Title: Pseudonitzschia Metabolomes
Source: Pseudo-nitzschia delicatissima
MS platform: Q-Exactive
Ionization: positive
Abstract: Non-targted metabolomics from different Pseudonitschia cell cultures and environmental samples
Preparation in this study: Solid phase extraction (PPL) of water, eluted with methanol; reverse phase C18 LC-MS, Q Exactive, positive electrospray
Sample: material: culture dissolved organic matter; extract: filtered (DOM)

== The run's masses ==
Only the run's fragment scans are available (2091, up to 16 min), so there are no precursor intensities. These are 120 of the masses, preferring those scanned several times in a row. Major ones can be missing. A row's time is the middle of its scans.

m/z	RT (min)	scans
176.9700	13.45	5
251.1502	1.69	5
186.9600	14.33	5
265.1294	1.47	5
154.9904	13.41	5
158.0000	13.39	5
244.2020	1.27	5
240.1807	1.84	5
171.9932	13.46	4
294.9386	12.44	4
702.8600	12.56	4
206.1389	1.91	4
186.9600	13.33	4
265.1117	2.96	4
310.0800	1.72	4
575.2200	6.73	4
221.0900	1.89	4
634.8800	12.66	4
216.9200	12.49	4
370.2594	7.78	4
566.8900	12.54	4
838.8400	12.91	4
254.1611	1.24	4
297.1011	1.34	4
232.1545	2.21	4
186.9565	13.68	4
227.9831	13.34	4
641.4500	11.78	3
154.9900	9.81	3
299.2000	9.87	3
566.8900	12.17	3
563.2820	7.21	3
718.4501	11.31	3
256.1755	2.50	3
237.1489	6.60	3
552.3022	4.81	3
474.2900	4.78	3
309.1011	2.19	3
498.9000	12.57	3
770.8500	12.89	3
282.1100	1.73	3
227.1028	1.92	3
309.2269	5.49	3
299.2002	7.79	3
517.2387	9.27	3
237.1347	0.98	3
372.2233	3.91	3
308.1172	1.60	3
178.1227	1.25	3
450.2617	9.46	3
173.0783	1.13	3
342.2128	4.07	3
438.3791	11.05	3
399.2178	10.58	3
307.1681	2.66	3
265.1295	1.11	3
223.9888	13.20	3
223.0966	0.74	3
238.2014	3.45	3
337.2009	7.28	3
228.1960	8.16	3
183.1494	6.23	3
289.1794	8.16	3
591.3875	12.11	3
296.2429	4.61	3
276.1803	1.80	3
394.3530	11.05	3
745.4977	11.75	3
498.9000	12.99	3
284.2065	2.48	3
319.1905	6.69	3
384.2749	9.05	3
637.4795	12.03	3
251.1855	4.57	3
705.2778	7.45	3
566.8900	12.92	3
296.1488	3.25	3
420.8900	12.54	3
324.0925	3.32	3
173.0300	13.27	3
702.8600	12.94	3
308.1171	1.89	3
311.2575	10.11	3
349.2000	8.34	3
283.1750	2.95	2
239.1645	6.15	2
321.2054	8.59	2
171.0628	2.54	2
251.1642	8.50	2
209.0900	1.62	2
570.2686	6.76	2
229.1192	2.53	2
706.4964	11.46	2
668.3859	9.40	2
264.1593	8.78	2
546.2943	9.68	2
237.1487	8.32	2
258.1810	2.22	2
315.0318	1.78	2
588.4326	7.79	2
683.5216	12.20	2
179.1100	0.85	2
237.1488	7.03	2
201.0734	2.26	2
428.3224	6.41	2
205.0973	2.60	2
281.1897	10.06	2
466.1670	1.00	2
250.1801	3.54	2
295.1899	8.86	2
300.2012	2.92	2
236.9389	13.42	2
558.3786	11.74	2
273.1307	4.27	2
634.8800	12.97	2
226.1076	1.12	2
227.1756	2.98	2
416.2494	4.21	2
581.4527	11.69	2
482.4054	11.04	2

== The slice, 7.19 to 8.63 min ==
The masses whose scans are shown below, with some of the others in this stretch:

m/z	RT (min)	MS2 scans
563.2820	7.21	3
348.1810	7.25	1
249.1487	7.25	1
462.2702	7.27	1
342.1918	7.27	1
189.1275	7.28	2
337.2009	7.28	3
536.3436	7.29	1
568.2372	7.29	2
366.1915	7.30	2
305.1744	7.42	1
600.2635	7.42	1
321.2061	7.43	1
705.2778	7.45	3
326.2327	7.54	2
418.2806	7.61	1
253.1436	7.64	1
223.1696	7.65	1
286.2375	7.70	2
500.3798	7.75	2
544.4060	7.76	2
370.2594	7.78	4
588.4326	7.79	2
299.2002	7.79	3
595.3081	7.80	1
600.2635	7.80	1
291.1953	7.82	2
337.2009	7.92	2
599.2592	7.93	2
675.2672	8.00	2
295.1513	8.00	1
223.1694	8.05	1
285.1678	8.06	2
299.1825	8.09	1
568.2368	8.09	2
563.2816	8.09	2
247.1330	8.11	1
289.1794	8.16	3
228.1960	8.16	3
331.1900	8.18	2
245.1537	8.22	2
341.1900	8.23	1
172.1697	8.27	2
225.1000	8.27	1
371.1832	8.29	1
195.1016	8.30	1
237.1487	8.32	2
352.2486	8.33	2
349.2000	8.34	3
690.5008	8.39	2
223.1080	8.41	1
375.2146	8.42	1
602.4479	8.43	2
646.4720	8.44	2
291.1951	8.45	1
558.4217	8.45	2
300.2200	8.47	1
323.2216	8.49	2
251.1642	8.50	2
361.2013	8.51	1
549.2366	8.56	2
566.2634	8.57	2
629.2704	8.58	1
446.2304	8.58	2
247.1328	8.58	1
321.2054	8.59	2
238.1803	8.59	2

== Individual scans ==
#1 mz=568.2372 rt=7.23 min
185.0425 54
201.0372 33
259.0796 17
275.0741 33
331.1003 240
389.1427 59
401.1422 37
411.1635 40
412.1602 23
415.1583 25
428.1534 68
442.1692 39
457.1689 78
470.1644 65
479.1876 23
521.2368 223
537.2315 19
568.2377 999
Ion formula probably C25H39NNaO12+. (p = 0.69).
Peak assignments:
- 185.0425 C6H10NaO5+
- 201.0372 C6H10NaO6+
- 259.0796 C9H16NaO7+
- 275.0741 C9H16NaO8+
- 331.1003 C12H20NaO9+
- 389.1427 C15H26NaO10+
- 401.1422 C16H26NaO10+
- 411.1635 C18H28NaO9+
- 412.1602 C19H26NO9+
- 415.1583 C17H28NaO10+
- 428.1534 C17H27NNaO10+
- 442.1692 C18H29NNaO10+
- 457.1689 C19H30NaO11+
- 479.1876 C22H32NaO10+
- 568.2377 C25H39NNaO12+ (precursor)

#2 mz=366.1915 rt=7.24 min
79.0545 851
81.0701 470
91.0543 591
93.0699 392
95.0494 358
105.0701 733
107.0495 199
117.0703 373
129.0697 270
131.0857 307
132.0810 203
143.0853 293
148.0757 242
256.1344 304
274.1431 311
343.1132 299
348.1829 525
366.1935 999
Ion formula probably C19H28NO6+. (p = 0.84).
Peak assignments:
- 79.0545 C6H7+
- 81.0701 C6H9+
- 91.0543 C7H7+
- 93.0699 C7H9+
- 95.0494 C6H7O+
- 105.0701 C8H9+
- 107.0495 C7H7O+
- 117.0703 C9H9+
- 129.0697 C10H9+
- 131.0857 C10H11+
- 132.0810 C9H10N+
- 143.0853 C11H11+
- 148.0757 C9H10NO+
- 256.1344 C16H18NO2+
- 274.1431 C16H20NO3+
- 366.1935 C19H28NO6+ (precursor)

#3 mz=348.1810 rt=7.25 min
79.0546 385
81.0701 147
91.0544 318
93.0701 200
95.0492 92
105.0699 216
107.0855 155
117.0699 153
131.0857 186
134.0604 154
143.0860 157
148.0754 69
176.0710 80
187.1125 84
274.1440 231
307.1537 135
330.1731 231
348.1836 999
Fragments with one fitting formula: 143.0860 C11H11+, 131.0857 C10H11+, 117.0699 C9H9+, 107.0855 C8H11+, 105.0699 C8H9+, 95.0492 C6H7O+, 93.0701 C7H9+, 91.0544 C7H7+, 81.0701 C6H9+, 79.0546 C6H7+.

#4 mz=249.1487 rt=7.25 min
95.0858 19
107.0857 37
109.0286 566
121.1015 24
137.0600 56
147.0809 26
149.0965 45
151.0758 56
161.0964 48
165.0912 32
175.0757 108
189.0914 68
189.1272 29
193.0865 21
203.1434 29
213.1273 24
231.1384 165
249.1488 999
Composition C15H21O3+; not identified further. (p = 1.00).
Peak assignments:
- 107.0857 C8H11+
- 109.0286 C6H5O2+
- 121.1015 C9H13+
- 137.0600 C8H9O2+
- 147.0809 C10H11O+
- 149.0965 C10H13O+
- 151.0758 C9H11O2+
- 161.0964 C11H13O+
- 165.0912 C10H13O2+
- 175.0757 C11H11O2+
- 189.0914 C12H13O2+
- 189.1272 C13H17O+
- 203.1434 C14H19O+
- 213.1273 C15H17O+
- 231.1384 C15H19O2+
- 249.1488 C15H21O3+ (precursor)

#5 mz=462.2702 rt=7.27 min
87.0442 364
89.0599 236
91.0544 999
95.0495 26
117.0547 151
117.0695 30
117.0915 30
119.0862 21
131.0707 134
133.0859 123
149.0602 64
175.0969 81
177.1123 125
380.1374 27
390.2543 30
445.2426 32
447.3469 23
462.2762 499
Likely formula C22H36O9 ([M+NH4]+, ion C22H40NO9+). (p = 0.95).
Peak assignments:
- 87.0442 C4H7O2+
- 89.0599 C4H9O2+
- 91.0544 C7H7+
- 117.0547 C5H9O3+
- 131.0707 C6H11O3+
- 133.0859 C6H13O3+
- 149.0602 C9H9O2+
- 175.0969 C8H15O4+
- 177.1123 C8H17O4+
Ranked candidates for C22H36O9 [M+NH4]+:
- 19% O=C(CCOCCOCCOCCOCCOCCOCCO)OCc1ccccc1
- 18% O=C(O)CCOCCOCCOCCOCCOCCOCCOCc1ccccc1
- 15% COC(=O)COCCOCCOCCOCCOCCOCCOCc1ccccc1
- 48% other

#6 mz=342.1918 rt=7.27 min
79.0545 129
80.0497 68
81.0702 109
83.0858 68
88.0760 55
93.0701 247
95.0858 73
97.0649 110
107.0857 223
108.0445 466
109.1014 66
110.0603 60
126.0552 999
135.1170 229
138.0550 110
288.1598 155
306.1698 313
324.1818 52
Ion formula probably C17H28NO6+. (p = 0.63).
Peak assignments:
- 79.0545 C6H7+
- 80.0497 C5H6N+
- 81.0702 C6H9+
- 83.0858 C6H11+
- 88.0760 C4H10NO+
- 93.0701 C7H9+
- 95.0858 C7H11+
- 97.0649 C6H9O+
- 107.0857 C8H11+
- 108.0445 C6H6NO+
- 109.1014 C8H13+
- 110.0603 C6H8NO+
- 126.0552 C6H8NO2+
- 135.1170 C10H15+
- 138.0550 C7H8NO2+
- 288.1598 C17H22NO3+
- 306.1698 C17H24NO4+
- 324.1818 C17H26NO5+

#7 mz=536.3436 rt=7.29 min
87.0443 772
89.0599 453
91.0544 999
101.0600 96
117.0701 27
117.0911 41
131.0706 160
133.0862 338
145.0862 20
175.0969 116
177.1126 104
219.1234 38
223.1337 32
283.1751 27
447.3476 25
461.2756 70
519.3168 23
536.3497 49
Likely formula C26H46O10 ([M+NH4]+, ion C26H50NO10+). (p = 0.95).
Peak assignments:
- 87.0443 C4H7O2+
- 89.0599 C4H9O2+
- 91.0544 C7H7+
- 101.0600 C5H9O2+
- 117.0911 C6H13O2+
- 131.0706 C6H11O3+
- 133.0862 C6H13O3+
- 175.0969 C8H15O4+
- 177.1126 C8H17O4+
- 461.2756 C23H41O9+
- 536.3497 C26H50NO10+ (precursor)
Ranked candidates for C26H46O10 [M+NH4]+:
- 21% OCCOCCOCCOCCOCCOCCOCCOCCOCCCOCc1ccccc1
- 5% OCCOCCOCCOCCOCCOCCOCCOCCOCCOCCc1ccccc1
- 3% COCCOCCOCCOCCOCCOCCOCCOCCOCCOCc1ccccc1
- 71% other

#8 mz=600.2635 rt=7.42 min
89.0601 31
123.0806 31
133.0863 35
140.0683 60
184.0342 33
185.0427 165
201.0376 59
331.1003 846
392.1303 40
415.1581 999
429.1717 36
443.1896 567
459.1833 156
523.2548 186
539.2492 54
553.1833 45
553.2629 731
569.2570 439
Tentative formulas, best first: C26H43NNaO13+, score 0.14.

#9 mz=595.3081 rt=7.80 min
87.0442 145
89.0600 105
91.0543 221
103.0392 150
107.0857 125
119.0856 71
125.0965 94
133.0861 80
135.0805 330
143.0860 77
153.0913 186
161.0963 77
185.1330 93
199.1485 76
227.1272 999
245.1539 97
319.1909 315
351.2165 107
Fragments with one fitting formula: 143.0860 C11H11+, 135.0805 C9H11O+, 133.0861 C6H13O3+, 125.0965 C8H13O+, 119.0856 C9H11+, 107.0857 C8H11+, 103.0392 C4H7O3+, 91.0543 C7H7+, 89.0600 C4H9O2+, 87.0442 C4H7O2+. Tentative formulas, best first: C26H47N2O13+, score 0.28.

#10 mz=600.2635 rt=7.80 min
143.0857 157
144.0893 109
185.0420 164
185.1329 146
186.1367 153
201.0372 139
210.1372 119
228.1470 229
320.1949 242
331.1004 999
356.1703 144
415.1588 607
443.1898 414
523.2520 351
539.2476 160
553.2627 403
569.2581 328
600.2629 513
Fragments with one fitting formula: 143.0857 C11H11+.

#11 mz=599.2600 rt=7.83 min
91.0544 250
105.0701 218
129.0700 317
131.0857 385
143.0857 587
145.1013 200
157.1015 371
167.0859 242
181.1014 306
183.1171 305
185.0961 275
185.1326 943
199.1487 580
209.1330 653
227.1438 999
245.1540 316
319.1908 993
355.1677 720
Fragments with one fitting formula: 157.1015 C12H13+, 145.1013 C11H13+, 143.0857 C11H11+, 131.0857 C10H11+, 129.0700 C10H9+, 105.0701 C8H9+, 91.0544 C7H7+.

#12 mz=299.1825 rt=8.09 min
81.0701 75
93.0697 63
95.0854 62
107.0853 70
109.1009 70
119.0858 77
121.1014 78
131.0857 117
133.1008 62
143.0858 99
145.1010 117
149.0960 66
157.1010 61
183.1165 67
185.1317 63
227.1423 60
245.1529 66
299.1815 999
Fragments with one fitting formula: 157.1010 C12H13+, 145.1010 C11H13+, 143.0858 C11H11+, 133.1008 C10H13+, 131.0857 C10H11+, 121.1014 C9H13+, 119.0858 C9H11+, 109.1009 C8H13+, 107.0853 C8H11+, 95.0854 C7H11+, 93.0697 C7H9+, 81.0701 C6H9+. Tentative formulas, best first: C20H27S+, score 0.10.

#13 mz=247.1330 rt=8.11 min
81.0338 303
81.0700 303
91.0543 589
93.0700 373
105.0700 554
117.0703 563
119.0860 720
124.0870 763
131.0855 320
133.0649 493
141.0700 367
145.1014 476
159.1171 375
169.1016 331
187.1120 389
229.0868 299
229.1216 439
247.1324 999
Composition C15H19O3+; not identified further. (p = 1.00).
Peak assignments:
- 81.0338 C5H5O+
- 81.0700 C6H9+
- 91.0543 C7H7+
- 93.0700 C7H9+
- 105.0700 C8H9+
- 117.0703 C9H9+
- 119.0860 C9H11+
- 131.0855 C10H11+
- 133.0649 C9H9O+
- 141.0700 C11H9+
- 145.1014 C11H13+
- 159.1171 C12H15+
- 169.1016 C13H13+
- 187.1120 C13H15O+
- 229.1216 C15H17O2+
- 247.1324 C15H19O3+ (precursor)

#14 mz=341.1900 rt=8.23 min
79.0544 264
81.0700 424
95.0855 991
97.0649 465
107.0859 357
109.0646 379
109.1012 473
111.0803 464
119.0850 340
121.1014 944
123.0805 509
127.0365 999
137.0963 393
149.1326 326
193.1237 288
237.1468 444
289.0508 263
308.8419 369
Fragments with one fitting formula: 149.1326 C11H17+, 137.0963 C9H13O+, 123.0805 C8H11O+, 121.1014 C9H13+, 119.0850 C9H11+, 109.1012 C8H13+, 107.0859 C8H11+, 97.0649 C6H9O+, 95.0855 C7H11+, 81.0700 C6H9+, 79.0544 C6H7+.

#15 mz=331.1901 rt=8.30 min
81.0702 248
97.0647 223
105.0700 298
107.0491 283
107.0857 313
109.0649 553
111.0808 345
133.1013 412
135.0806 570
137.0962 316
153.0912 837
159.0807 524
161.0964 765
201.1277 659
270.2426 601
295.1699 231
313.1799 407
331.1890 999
Composition C20H27O4+; not identified further. (p = 0.99).
Peak assignments:
- 81.0702 C6H9+
- 97.0647 C6H9O+
- 105.0700 C8H9+
- 107.0491 C7H7O+
- 107.0857 C8H11+
- 109.0649 C7H9O+
- 111.0808 C7H11O+
- 133.1013 C10H13+
- 135.0806 C9H11O+
- 137.0962 C9H13O+
- 153.0912 C9H13O2+
- 159.0807 C11H11O+
- 161.0964 C11H13O+
- 201.1277 C14H17O+
- 295.1699 C20H23O2+
- 313.1799 C20H25O3+
- 331.1890 C20H27O4+ (precursor)

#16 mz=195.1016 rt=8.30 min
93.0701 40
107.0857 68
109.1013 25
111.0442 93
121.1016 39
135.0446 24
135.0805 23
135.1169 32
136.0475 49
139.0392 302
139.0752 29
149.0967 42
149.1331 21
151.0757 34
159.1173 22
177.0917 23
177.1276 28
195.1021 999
Composition C11H15O3+; not identified further. (p = 1.00).
Peak assignments:
- 93.0701 C7H9+
- 107.0857 C8H11+
- 109.1013 C8H13+
- 111.0442 C6H7O2+
- 121.1016 C9H13+
- 135.0446 C8H7O2+
- 135.0805 C9H11O+
- 139.0392 C7H7O3+
- 139.0752 C8H11O2+
- 149.0967 C10H13O+
- 151.0757 C9H11O2+
- 177.0917 C11H13O2+
- 195.1021 C11H15O3+ (precursor)

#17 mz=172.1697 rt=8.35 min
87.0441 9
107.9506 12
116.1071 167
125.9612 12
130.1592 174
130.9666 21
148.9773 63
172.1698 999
Likely formula C10H21NO ([M+H]+, ion C10H22NO+). (p = 0.96).
Peak assignments:
- 116.1071 C6H14NO+
- 130.1592 C8H20N+
- 172.1698 C10H22NO+ (precursor)
Ranked candidates for C10H21NO [M+H]+:
- 17% N,N-Dibutylacetamide, CCCCN(CCCC)C(C)=O
- 83% other

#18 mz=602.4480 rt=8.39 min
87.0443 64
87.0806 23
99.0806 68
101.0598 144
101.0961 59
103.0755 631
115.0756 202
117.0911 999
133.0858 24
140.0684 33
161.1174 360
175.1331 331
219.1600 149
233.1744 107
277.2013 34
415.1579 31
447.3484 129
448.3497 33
Likely formula C29H60O11 ([M+NH4]+, ion C29H64NO11+). (p = 0.98).
Peak assignments:
- 87.0443 C4H7O2+
- 99.0806 C6H11O+
- 101.0598 C5H9O2+
- 101.0961 C6H13O+
- 103.0755 C5H11O2+
- 115.0756 C6H11O2+
- 117.0911 C6H13O2+
- 161.1174 C8H17O3+
- 175.1331 C9H19O3+
- 219.1600 C11H23O4+
- 233.1744 C12H25O4+

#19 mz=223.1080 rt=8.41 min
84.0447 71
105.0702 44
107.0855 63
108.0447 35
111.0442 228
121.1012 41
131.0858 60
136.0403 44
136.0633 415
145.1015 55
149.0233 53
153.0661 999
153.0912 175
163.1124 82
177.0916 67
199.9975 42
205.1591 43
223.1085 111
Likely formula C11H14N2O3 ([M+H]+, ion C11H15N2O3+). (p = 0.81).
Peak assignments:
- 84.0447 C4H6NO+
- 105.0702 C8H9+
- 107.0855 C8H11+
- 111.0442 C6H7O2+
- 121.1012 C9H13+
- 131.0858 C10H11+
- 136.0403 C7H6NO2+
- 136.0633 C7H8N2O+•
- 149.0233 C8H5O3+
- 153.0661 C7H9N2O2+
- 153.0912 C9H13O2+
- 223.1085 C11H15N2O3+ (precursor)

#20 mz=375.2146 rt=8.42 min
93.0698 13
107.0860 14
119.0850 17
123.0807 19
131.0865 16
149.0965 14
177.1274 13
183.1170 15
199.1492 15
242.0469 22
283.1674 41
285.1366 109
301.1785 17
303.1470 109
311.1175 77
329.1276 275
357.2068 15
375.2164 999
Composition C20H32NaO5+; not identified further. A better scan would help confirm this.

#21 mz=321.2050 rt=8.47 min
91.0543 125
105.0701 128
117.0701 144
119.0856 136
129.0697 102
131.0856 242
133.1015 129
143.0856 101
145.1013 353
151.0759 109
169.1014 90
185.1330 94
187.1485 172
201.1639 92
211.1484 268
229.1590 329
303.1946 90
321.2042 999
Mass differences fit H2O to 303.1946. Tentative formulas, best first: C19H29O4+, score 0.86. Top candidate: [M+H]+ of C19H28O4. Assuming C19H29O4+: assigned ions: 303.1946 C19H27O3+, 229.1590 C16H21O+, 211.1484 C16H19+, 201.1639 C15H21+, 187.1485 C14H19+, 185.1330 C14H17+, 169.1014 C13H13+, 151.0759 C9H11O2+, 145.1013 C11H13+, 143.0856 C11H11+, 133.1015 C10H13+, 131.0856 C10H11+, 129.0697 C10H9+, 119.0856 C9H11+, 117.0701 C9H9+, 105.0701 C8H9+, 91.0543 C7H7+.

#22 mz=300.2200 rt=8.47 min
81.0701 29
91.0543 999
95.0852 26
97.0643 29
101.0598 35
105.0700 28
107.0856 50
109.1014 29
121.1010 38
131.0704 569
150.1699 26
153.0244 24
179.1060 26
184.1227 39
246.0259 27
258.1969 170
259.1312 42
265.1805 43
Fragments with one fitting formula: 107.0856 C8H11+, 91.0543 C7H7+.

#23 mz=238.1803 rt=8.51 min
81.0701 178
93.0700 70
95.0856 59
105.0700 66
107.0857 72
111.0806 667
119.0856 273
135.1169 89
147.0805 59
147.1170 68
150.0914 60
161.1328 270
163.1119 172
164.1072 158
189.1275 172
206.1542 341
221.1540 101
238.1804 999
Composition C14H24NO2+; not identified further. (p = 0.95).
Peak assignments:
- 81.0701 C6H9+
- 93.0700 C7H9+
- 95.0856 C7H11+
- 105.0700 C8H9+
- 107.0857 C8H11+
- 111.0806 C7H11O+
- 119.0856 C9H11+
- 135.1169 C10H15+
- 147.1170 C11H15+
- 150.0914 C9H12NO+
- 161.1328 C12H17+
- 163.1119 C11H15O+
- 164.1072 C10H14NO+
- 189.1275 C13H17O+
- 206.1542 C13H20NO+
- 221.1540 C14H21O2+
- 238.1804 C14H24NO2+ (precursor)

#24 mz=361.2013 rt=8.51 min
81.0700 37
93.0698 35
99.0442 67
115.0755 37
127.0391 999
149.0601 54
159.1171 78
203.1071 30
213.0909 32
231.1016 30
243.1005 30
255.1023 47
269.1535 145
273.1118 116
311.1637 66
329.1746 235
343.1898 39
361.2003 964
Composition C21H29O5+; not identified further. (p = 1.00).
Peak assignments:
- 99.0442 C5H7O2+
- 127.0391 C6H7O3+
- 149.0601 C9H9O2+
- 159.1171 C12H15+
- 269.1535 C18H21O2+
- 273.1118 C16H17O4+
- 311.1637 C20H23O3+
- 329.1746 C20H25O4+
- 361.2003 C21H29O5+ (precursor)

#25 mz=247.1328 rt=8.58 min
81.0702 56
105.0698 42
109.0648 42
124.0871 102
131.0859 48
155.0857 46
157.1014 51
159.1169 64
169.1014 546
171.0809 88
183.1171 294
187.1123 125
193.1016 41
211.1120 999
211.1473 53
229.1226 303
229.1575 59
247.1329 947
Composition C15H19O3+; not identified further. (p = 1.00).
Peak assignments:
- 81.0702 C6H9+
- 105.0698 C8H9+
- 109.0648 C7H9O+
- 131.0859 C10H11+
- 155.0857 C12H11+
- 157.1014 C12H13+
- 159.1169 C12H15+
- 169.1014 C13H13+
- 171.0809 C12H11O+
- 183.1171 C14H15+
- 187.1123 C13H15O+
- 193.1016 C15H13+
- 211.1120 C15H15O+
- 229.1226 C15H17O2+
- 247.1329 C15H19O3+ (precursor)

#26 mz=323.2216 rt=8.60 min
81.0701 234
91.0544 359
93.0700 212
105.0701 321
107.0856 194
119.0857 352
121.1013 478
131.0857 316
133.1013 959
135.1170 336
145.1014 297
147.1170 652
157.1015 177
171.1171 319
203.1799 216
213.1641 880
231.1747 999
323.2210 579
Composition C19H31O4+; not identified further. (p = 1.00).
Peak assignments:
- 81.0701 C6H9+
- 91.0544 C7H7+
- 93.0700 C7H9+
- 105.0701 C8H9+
- 107.0856 C8H11+
- 119.0857 C9H11+
- 121.1013 C9H13+
- 131.0857 C10H11+
- 133.1013 C10H13+
- 135.1170 C10H15+
- 145.1014 C11H13+
- 147.1170 C11H15+
- 157.1015 C12H13+
- 171.1171 C13H15+
- 203.1799 C15H23+
- 213.1641 C16H21+
- 231.1747 C16H23O+
- 323.2210 C19H31O4+ (precursor)

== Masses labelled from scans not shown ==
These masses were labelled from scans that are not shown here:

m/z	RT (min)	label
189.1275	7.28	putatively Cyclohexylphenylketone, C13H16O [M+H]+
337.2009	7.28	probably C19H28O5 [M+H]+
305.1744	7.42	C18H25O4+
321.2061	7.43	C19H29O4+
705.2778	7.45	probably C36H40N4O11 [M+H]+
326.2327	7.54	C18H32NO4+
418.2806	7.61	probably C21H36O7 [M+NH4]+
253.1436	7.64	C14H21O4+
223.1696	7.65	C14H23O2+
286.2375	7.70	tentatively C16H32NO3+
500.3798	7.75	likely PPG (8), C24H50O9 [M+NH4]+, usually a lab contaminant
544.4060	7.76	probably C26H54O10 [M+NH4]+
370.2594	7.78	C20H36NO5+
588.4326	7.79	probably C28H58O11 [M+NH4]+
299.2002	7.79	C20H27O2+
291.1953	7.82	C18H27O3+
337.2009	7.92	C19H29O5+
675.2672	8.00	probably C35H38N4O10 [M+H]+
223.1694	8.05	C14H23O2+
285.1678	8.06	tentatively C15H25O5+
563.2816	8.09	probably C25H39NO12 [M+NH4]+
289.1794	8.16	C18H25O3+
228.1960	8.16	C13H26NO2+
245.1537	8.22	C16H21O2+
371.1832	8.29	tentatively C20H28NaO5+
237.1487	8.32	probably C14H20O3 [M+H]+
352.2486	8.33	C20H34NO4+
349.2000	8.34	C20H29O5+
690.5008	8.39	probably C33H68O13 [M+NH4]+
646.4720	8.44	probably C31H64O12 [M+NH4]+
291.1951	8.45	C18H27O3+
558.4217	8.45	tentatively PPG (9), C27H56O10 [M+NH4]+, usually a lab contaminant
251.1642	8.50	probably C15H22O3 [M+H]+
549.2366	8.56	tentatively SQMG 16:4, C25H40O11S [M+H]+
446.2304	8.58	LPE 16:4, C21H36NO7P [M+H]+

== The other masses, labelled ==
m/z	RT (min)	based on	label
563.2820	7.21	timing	probably [M+2Na-H]+ of the molecule that gives 536.3436 (C26H46O10), in a PEG-type series, so probably a contaminant
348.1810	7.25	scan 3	unlabelled
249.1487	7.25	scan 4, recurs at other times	C15H21O3+ (perhaps background, or a peak's tail)
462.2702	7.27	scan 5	probably C22H36O9 [M+NH4]+
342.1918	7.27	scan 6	tentatively C17H28NO6+
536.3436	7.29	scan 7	probably C26H46O10 [M+NH4]+, in a PEG-type series, so probably a contaminant
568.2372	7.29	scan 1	tentatively C25H39NNaO12+
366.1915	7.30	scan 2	tentatively C19H28NO6+
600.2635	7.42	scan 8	unlabelled
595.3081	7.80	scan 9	unlabelled
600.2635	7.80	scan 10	unlabelled
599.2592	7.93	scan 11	unlabelled
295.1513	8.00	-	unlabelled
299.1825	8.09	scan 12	unlabelled
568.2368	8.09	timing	probably [M+Na]+ of the molecule that gives 563.2816 (C25H39NO12)
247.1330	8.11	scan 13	C15H19O3+
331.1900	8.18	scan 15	C20H27O4+
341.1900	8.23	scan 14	unlabelled
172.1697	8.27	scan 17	probably C10H21NO [M+H]+
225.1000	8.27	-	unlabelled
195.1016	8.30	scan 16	C11H15O3+
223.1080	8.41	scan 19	probably C11H14N2O3 [M+H]+
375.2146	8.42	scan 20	probably C20H32NaO5+
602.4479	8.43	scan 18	probably C29H60O11 [M+NH4]+
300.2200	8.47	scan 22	unlabelled
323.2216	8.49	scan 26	C19H31O4+
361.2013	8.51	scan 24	C21H29O5+
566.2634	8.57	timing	probably [M+NH4]+ of the molecule that gives 549.2366 (tentatively SQMG 16:4)
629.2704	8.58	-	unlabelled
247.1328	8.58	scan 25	C15H19O3+
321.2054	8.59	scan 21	unlabelled
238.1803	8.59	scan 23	C14H24NO2+

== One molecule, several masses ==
- At 7.29 min, 2 masses probably come from one molecule, C26H46O10, in a PEG-type series, so probably a contaminant: 536.3436 [M+NH4]+ and 563.2820 [M+2Na-H]+.
- At 8.09 min, 2 masses probably come from one molecule, C25H39NO12: 563.2816 [M+NH4]+ and 568.2368 [M+Na]+.
- At 8.56 min, 2 masses probably come from one molecule, tentatively SQMG 16:4 (C25H40O11S): 549.2366 [M+H]+ and 566.2634 [M+NH4]+.